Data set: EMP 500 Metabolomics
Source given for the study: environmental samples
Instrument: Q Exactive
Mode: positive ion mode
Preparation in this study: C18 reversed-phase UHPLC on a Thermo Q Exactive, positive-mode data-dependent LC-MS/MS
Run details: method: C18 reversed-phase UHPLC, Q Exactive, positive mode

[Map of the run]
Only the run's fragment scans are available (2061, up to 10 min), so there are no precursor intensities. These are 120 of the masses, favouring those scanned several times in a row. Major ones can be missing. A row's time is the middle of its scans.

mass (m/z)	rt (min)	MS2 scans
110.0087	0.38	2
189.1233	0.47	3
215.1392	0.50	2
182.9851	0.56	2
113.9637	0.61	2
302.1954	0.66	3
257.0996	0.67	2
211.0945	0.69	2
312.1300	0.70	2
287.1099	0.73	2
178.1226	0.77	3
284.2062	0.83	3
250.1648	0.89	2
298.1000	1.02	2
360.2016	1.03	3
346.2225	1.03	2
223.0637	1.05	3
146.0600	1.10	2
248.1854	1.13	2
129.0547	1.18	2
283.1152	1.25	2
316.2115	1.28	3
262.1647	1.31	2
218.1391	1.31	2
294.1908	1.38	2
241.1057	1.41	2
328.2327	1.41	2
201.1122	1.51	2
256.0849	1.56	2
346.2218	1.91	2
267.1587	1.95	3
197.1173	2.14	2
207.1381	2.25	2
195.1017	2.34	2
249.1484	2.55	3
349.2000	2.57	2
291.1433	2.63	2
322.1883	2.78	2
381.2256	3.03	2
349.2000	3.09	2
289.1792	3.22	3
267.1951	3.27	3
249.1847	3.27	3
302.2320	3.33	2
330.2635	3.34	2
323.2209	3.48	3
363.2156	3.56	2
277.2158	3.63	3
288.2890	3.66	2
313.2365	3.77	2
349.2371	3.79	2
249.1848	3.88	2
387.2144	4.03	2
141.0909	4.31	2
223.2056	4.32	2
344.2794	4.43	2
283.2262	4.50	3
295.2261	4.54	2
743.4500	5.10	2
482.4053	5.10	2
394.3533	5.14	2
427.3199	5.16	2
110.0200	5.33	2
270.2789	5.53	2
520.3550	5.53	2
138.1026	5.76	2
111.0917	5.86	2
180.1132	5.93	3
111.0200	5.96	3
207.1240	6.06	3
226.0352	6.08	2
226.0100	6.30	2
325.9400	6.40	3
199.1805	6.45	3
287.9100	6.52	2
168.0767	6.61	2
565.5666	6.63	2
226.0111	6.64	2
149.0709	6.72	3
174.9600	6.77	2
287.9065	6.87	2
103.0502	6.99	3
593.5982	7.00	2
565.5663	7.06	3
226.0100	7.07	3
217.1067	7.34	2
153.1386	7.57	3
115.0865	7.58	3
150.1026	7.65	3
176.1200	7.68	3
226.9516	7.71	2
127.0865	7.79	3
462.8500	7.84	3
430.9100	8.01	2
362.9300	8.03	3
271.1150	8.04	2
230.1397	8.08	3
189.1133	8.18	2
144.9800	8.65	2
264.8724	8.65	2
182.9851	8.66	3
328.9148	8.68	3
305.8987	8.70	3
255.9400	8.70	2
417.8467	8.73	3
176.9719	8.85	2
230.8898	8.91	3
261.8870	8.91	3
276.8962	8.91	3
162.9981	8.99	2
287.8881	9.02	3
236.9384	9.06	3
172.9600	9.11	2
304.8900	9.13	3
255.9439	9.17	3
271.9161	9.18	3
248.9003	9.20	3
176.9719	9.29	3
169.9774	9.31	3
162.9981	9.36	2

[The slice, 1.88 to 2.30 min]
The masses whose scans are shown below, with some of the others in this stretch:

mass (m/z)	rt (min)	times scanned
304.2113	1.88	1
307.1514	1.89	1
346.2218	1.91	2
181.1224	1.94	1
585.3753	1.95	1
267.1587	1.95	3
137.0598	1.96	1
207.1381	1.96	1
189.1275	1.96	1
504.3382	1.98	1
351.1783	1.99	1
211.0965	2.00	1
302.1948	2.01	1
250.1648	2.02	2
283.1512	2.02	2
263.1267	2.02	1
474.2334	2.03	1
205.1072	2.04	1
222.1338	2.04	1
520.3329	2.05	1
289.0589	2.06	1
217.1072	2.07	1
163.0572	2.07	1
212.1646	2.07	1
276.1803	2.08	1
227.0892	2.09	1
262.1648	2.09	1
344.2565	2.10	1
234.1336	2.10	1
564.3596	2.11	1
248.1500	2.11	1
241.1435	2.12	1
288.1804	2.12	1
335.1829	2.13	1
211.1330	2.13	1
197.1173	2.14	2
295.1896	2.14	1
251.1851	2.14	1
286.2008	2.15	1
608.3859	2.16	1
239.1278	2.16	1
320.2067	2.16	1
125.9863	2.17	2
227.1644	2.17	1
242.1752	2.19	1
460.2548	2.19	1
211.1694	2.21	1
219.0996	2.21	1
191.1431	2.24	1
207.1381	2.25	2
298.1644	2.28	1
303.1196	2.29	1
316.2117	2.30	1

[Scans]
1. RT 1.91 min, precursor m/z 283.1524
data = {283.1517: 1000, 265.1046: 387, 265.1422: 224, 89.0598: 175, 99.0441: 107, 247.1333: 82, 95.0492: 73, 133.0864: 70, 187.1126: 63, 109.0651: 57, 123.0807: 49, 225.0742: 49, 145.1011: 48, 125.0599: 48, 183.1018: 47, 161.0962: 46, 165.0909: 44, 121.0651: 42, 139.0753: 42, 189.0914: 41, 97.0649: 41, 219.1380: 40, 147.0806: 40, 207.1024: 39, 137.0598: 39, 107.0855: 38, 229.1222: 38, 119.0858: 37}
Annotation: Mass differences fit H2O to 265.1422, CH2O2 + H2O to 219.1380. By mass alone: 145.1011 C11H13+, 133.0864 C6H13O3+, 123.0807 C8H11O+, 109.0651 C7H9O+, 89.0598 C4H9O2+. Often a marker: 133.0864 (polyethylene glycol unit), 89.0598 (polyethylene glycol unit); isomers are possible.

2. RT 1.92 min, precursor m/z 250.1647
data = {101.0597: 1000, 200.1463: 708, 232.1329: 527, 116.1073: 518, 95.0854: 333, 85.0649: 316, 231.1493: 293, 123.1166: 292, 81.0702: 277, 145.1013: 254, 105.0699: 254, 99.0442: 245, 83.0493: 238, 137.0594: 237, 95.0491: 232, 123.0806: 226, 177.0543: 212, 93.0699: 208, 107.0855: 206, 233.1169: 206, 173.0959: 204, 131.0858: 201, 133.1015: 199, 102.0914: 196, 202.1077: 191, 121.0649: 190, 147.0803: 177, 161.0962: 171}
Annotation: Composition C11H24NO5+; not identified further. A better scan would help confirm this.

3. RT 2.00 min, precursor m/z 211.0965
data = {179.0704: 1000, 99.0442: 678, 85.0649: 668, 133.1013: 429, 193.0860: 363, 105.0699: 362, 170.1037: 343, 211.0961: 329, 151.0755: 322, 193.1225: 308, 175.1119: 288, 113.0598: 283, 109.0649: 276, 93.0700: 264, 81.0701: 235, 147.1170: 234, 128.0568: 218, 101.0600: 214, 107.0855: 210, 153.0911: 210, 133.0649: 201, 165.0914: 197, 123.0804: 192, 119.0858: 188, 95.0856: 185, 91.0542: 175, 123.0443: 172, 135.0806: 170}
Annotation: Composition C11H15O4+; not identified further.

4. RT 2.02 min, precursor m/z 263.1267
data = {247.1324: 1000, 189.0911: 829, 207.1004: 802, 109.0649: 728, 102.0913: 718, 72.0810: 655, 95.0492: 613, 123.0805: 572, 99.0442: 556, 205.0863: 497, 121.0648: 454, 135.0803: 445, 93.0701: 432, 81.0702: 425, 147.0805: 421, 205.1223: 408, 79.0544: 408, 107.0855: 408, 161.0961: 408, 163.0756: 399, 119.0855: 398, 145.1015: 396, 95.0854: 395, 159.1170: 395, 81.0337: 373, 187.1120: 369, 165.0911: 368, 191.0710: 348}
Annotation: Best ion formula, uncertain: C13H20NaO4+. This spectrum alone may not be enough to confirm it.

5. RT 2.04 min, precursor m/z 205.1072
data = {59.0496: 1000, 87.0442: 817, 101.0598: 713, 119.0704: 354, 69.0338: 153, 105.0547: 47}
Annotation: Ion C9H17O5+, likely [M+H]+ of C9H16O5; structure open.
Ranked candidates for C9H16O5 [M+H]+: [(2R)-4-methoxy-4-oxobutan-2-yl] (3R)-3-hydroxybutanoate, COC(=O)CC(C)OC(=O)CC(C)O (in silico), p=11%; something else, p=89%

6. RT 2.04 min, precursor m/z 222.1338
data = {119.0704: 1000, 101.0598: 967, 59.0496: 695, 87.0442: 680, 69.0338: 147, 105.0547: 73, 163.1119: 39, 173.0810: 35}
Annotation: Elutes with scan 5, and the two masses fit one molecule, C9H16O5, as [M+H]+ there and [M+NH4]+ here. So this ion is probably C9H20NO5+.
Ranked candidates for C9H16O5 [M+NH4]+: [(2R)-4-methoxy-4-oxobutan-2-yl] (3R)-3-hydroxybutanoate, COC(=O)CC(C)OC(=O)CC(C)O (in silico), p=15%; something else, p=85%

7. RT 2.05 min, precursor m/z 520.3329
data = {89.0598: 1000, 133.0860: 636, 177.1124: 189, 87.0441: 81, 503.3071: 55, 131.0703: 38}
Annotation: Neutral formula C22H46O12 ([M+NH4]+); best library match undecaethylene glycol, SMILES O(CCO)CCOCCOCCOCCOCCOCCOCCOCCOCCOCCO. Class: Organic oxygen compounds / Organooxygen compounds.

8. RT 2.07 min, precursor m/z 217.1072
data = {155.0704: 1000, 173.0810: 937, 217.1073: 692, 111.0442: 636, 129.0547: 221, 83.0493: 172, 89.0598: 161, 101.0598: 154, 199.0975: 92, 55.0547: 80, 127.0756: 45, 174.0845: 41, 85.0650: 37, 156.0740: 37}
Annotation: Composition C10H17O5+; not identified further.

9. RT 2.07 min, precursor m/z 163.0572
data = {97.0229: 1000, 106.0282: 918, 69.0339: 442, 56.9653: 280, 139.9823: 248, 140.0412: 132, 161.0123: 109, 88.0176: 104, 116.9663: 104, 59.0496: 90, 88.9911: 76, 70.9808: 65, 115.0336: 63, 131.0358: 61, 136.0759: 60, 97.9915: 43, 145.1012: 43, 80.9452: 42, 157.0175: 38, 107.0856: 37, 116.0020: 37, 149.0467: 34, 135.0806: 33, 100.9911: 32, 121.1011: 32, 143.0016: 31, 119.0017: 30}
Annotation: Not annotated.

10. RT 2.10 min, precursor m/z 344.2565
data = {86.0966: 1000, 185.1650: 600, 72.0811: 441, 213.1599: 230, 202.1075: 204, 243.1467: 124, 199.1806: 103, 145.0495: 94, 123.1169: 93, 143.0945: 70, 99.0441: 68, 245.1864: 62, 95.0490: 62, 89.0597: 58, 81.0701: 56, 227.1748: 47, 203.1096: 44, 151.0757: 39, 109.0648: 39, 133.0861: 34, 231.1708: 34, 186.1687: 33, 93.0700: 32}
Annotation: Ion C17H34N3O4+, likely [M+H]+ of C17H33N3O4; structure open. Likely class: Polypeptides.

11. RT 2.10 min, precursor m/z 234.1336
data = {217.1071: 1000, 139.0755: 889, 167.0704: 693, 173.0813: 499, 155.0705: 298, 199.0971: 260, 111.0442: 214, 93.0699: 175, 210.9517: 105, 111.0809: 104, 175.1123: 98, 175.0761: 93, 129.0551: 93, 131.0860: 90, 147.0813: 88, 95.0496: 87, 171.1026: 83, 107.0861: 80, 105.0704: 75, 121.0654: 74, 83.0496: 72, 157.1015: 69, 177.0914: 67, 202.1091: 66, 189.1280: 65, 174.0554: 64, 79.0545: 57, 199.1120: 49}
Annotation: Ion C10H20NO5+, likely [M+NH4]+ of C10H16O5; structure open.

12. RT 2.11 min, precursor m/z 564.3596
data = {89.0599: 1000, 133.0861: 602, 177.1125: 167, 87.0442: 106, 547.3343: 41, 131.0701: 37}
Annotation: [M+NH4]+ of dodecaethylene glycol (C24H50O13); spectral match. OCCOCCOCCOCCOCCOCCOCCOCCOCCOCCOCCOCCO. (Organic oxygen compounds > Organooxygen compounds)

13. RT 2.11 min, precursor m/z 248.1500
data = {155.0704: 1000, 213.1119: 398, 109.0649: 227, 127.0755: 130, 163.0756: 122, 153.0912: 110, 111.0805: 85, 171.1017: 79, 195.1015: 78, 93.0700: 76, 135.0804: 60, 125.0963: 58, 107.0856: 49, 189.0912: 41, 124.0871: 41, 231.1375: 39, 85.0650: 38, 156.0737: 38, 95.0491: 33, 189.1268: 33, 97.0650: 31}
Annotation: Ion C11H22NO5+, likely [M+NH4]+ of C11H18O5; structure open.

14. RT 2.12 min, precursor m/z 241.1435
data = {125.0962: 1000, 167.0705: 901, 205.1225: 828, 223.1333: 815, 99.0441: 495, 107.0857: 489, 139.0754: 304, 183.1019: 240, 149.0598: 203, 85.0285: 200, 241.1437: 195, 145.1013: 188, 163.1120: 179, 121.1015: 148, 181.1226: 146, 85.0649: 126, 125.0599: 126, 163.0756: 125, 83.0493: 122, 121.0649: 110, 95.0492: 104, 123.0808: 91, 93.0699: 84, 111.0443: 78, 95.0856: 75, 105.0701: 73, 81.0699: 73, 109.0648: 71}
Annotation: Composition C13H21O4+; not identified further.

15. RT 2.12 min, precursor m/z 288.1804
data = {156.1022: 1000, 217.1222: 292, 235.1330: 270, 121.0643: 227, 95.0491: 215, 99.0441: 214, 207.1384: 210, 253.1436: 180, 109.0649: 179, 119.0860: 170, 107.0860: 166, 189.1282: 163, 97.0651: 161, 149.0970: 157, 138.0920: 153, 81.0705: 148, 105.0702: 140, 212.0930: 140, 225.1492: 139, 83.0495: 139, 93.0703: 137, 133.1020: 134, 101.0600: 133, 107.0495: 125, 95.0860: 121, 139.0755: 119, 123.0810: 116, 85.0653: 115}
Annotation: Composition C14H26NO5+; not identified further.

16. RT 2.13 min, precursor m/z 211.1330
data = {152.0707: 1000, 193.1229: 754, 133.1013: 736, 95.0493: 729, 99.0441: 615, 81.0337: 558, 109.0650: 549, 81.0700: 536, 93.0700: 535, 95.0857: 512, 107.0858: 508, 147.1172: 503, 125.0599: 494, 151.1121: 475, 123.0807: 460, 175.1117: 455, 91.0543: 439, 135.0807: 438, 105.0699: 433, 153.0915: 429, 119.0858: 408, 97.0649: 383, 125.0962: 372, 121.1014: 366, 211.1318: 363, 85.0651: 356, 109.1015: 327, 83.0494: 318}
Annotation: Mass differences fit H2O to 193.1229, 2 H2O to 175.1117, C2H4O2 to 151.1121, CH2O2 + H2O to 147.1172. Ion C12H19O3+, likely [M+H]+ of C12H18O3; structure open.

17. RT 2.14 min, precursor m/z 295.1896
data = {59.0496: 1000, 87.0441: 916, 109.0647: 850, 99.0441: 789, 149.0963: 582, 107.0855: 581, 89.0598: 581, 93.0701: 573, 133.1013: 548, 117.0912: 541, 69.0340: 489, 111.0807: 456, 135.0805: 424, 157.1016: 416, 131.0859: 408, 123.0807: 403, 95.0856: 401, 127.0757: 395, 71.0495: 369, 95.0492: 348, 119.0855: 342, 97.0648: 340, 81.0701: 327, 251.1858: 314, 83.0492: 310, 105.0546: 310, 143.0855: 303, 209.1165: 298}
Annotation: Ion C17H27O4+, likely [M+H]+ of C17H26O4; structure open.
Ranked candidates for C17H26O4 [M+H]+: CC(=O)OCC=C(C)C=CC12OC1(C)CC(O)CC2(C)C, p=9%; CC(=O)OCC=C(C)C=C=C1C(C)(C)CC(O)CC1(C)O, p=4%; something else, p=87%

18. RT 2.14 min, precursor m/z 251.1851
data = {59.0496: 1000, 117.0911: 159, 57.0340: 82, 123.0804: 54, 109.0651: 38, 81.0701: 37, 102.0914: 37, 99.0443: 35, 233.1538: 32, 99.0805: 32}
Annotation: Ion C12H27O5+, likely [M+H]+ of C12H26O5; structure open. Likely class: Organooxygen compounds.
Ranked candidates for C12H26O5 [M+H]+: Tetrapropylene glycol, CC(O)COC(C)COC(C)COC(C)CO, p=48%; CC(O)COCC(C)OC(C)COCC(C)O, p=5%; 1-[2-[2-(2-hydroxypropoxy)propoxy]propoxy]propan-2-ol, CC(O)COCC(C)OCC(C)OCC(C)O, p=4%; CC(O)COC(C)COCC(C)OCC(C)O, p=4%; something else, p=39%

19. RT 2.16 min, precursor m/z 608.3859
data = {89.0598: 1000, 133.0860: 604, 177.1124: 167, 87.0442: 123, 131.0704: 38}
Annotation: Level 3: C26H54O14 | [M+NH4]+ | HO-PEG13-OH or isomer | OCCOCCOCCOCCOCCOCCOCCOCCOCCOCCOCCOCCOCCO

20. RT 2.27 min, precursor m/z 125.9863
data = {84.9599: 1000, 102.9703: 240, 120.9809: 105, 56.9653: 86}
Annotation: Likely calcium adduct ion: CaC3H4NO2+.

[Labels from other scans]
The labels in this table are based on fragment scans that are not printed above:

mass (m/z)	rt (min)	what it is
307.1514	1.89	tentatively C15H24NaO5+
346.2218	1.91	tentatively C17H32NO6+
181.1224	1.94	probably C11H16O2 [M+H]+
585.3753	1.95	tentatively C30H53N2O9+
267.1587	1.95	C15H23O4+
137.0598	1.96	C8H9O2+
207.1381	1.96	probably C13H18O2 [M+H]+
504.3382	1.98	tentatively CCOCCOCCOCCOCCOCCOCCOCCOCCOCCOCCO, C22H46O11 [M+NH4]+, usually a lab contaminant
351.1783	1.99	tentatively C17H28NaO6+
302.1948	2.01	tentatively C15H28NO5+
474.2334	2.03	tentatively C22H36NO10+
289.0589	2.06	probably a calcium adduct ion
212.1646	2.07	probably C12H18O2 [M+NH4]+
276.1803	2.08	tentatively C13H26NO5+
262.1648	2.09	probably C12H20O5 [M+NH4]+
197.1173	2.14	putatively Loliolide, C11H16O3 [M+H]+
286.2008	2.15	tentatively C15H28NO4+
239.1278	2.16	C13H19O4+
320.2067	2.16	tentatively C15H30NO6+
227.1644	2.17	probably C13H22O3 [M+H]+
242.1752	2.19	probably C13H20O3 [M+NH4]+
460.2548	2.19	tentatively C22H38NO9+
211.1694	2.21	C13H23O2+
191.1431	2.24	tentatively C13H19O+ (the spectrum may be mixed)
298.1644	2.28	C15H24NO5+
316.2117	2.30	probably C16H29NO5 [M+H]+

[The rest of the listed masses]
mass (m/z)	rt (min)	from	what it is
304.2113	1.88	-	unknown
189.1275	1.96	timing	probably [M+H-H2O]+ of the molecule that gives 207.1381 (C13H18O2)
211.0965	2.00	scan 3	C11H15O4+
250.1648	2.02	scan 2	probably C11H24NO5+
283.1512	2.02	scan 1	unknown
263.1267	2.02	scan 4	tentatively C13H20NaO4+
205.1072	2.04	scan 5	probably C9H16O5 [M+H]+
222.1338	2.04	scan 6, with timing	probably [M+NH4]+ of the molecule that gives 205.1072 (C9H16O5)
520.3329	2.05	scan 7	putatively undecaethylene glycol, C22H46O12 [M+NH4]+, usually a lab contaminant
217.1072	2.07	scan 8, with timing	probably [M+H]+ of the molecule that gives 234.1336 (C10H16O5)
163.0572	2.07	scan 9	unknown
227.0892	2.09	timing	probably [M+Na]+ of the molecule that gives 205.1072 (C9H16O5)
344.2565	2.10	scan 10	probably C17H33N3O4 [M+H]+
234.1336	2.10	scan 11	probably C10H16O5 [M+NH4]+
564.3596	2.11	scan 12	putatively dodecaethylene glycol, C24H50O13 [M+NH4]+, usually a lab contaminant
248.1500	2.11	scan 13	probably C11H18O5 [M+NH4]+
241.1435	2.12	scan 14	C13H21O4+
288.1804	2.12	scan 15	C14H26NO5+
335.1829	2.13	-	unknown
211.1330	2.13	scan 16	probably C12H18O3 [M+H]+
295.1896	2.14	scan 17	probably C17H26O4 [M+H]+
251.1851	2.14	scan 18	probably C12H26O5 [M+H]+
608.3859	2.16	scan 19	tentatively HO-PEG13-OH or an isomer, C26H54O14 [M+NH4]+, usually a lab contaminant
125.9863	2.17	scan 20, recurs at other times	probably a calcium adduct ion (perhaps background, or a peak's tail)
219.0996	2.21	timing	probably [M+Na]+ of the molecule that gives 197.1173 (putatively Loliolide)
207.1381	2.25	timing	probably [M+H-H2O]+ of the molecule that gives 242.1752 (C13H20O3)
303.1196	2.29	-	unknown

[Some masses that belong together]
- At 1.96 min, 2 masses probably come from one molecule, C13H18O2: 207.1381 [M+H]+ and 189.1275 [M+H-H2O]+.
- At 2.04 min, 3 masses probably come from one molecule, C9H16O5: 205.1072 [M+H]+, 227.0892 [M+Na]+ and 222.1338 [M+NH4]+.
- At 2.10 min, 2 masses probably come from one molecule, C10H16O5: 234.1336 [M+NH4]+ and 217.1072 [M+H]+.
- At 2.14 min, 2 masses probably come from one molecule, putatively Loliolide (C11H16O3): 197.1173 [M+H]+ and 219.0996 [M+Na]+.
- At 2.19 min, 2 masses probably come from one molecule, C13H20O3: 242.1752 [M+NH4]+ and 207.1381 [M+H-H2O]+.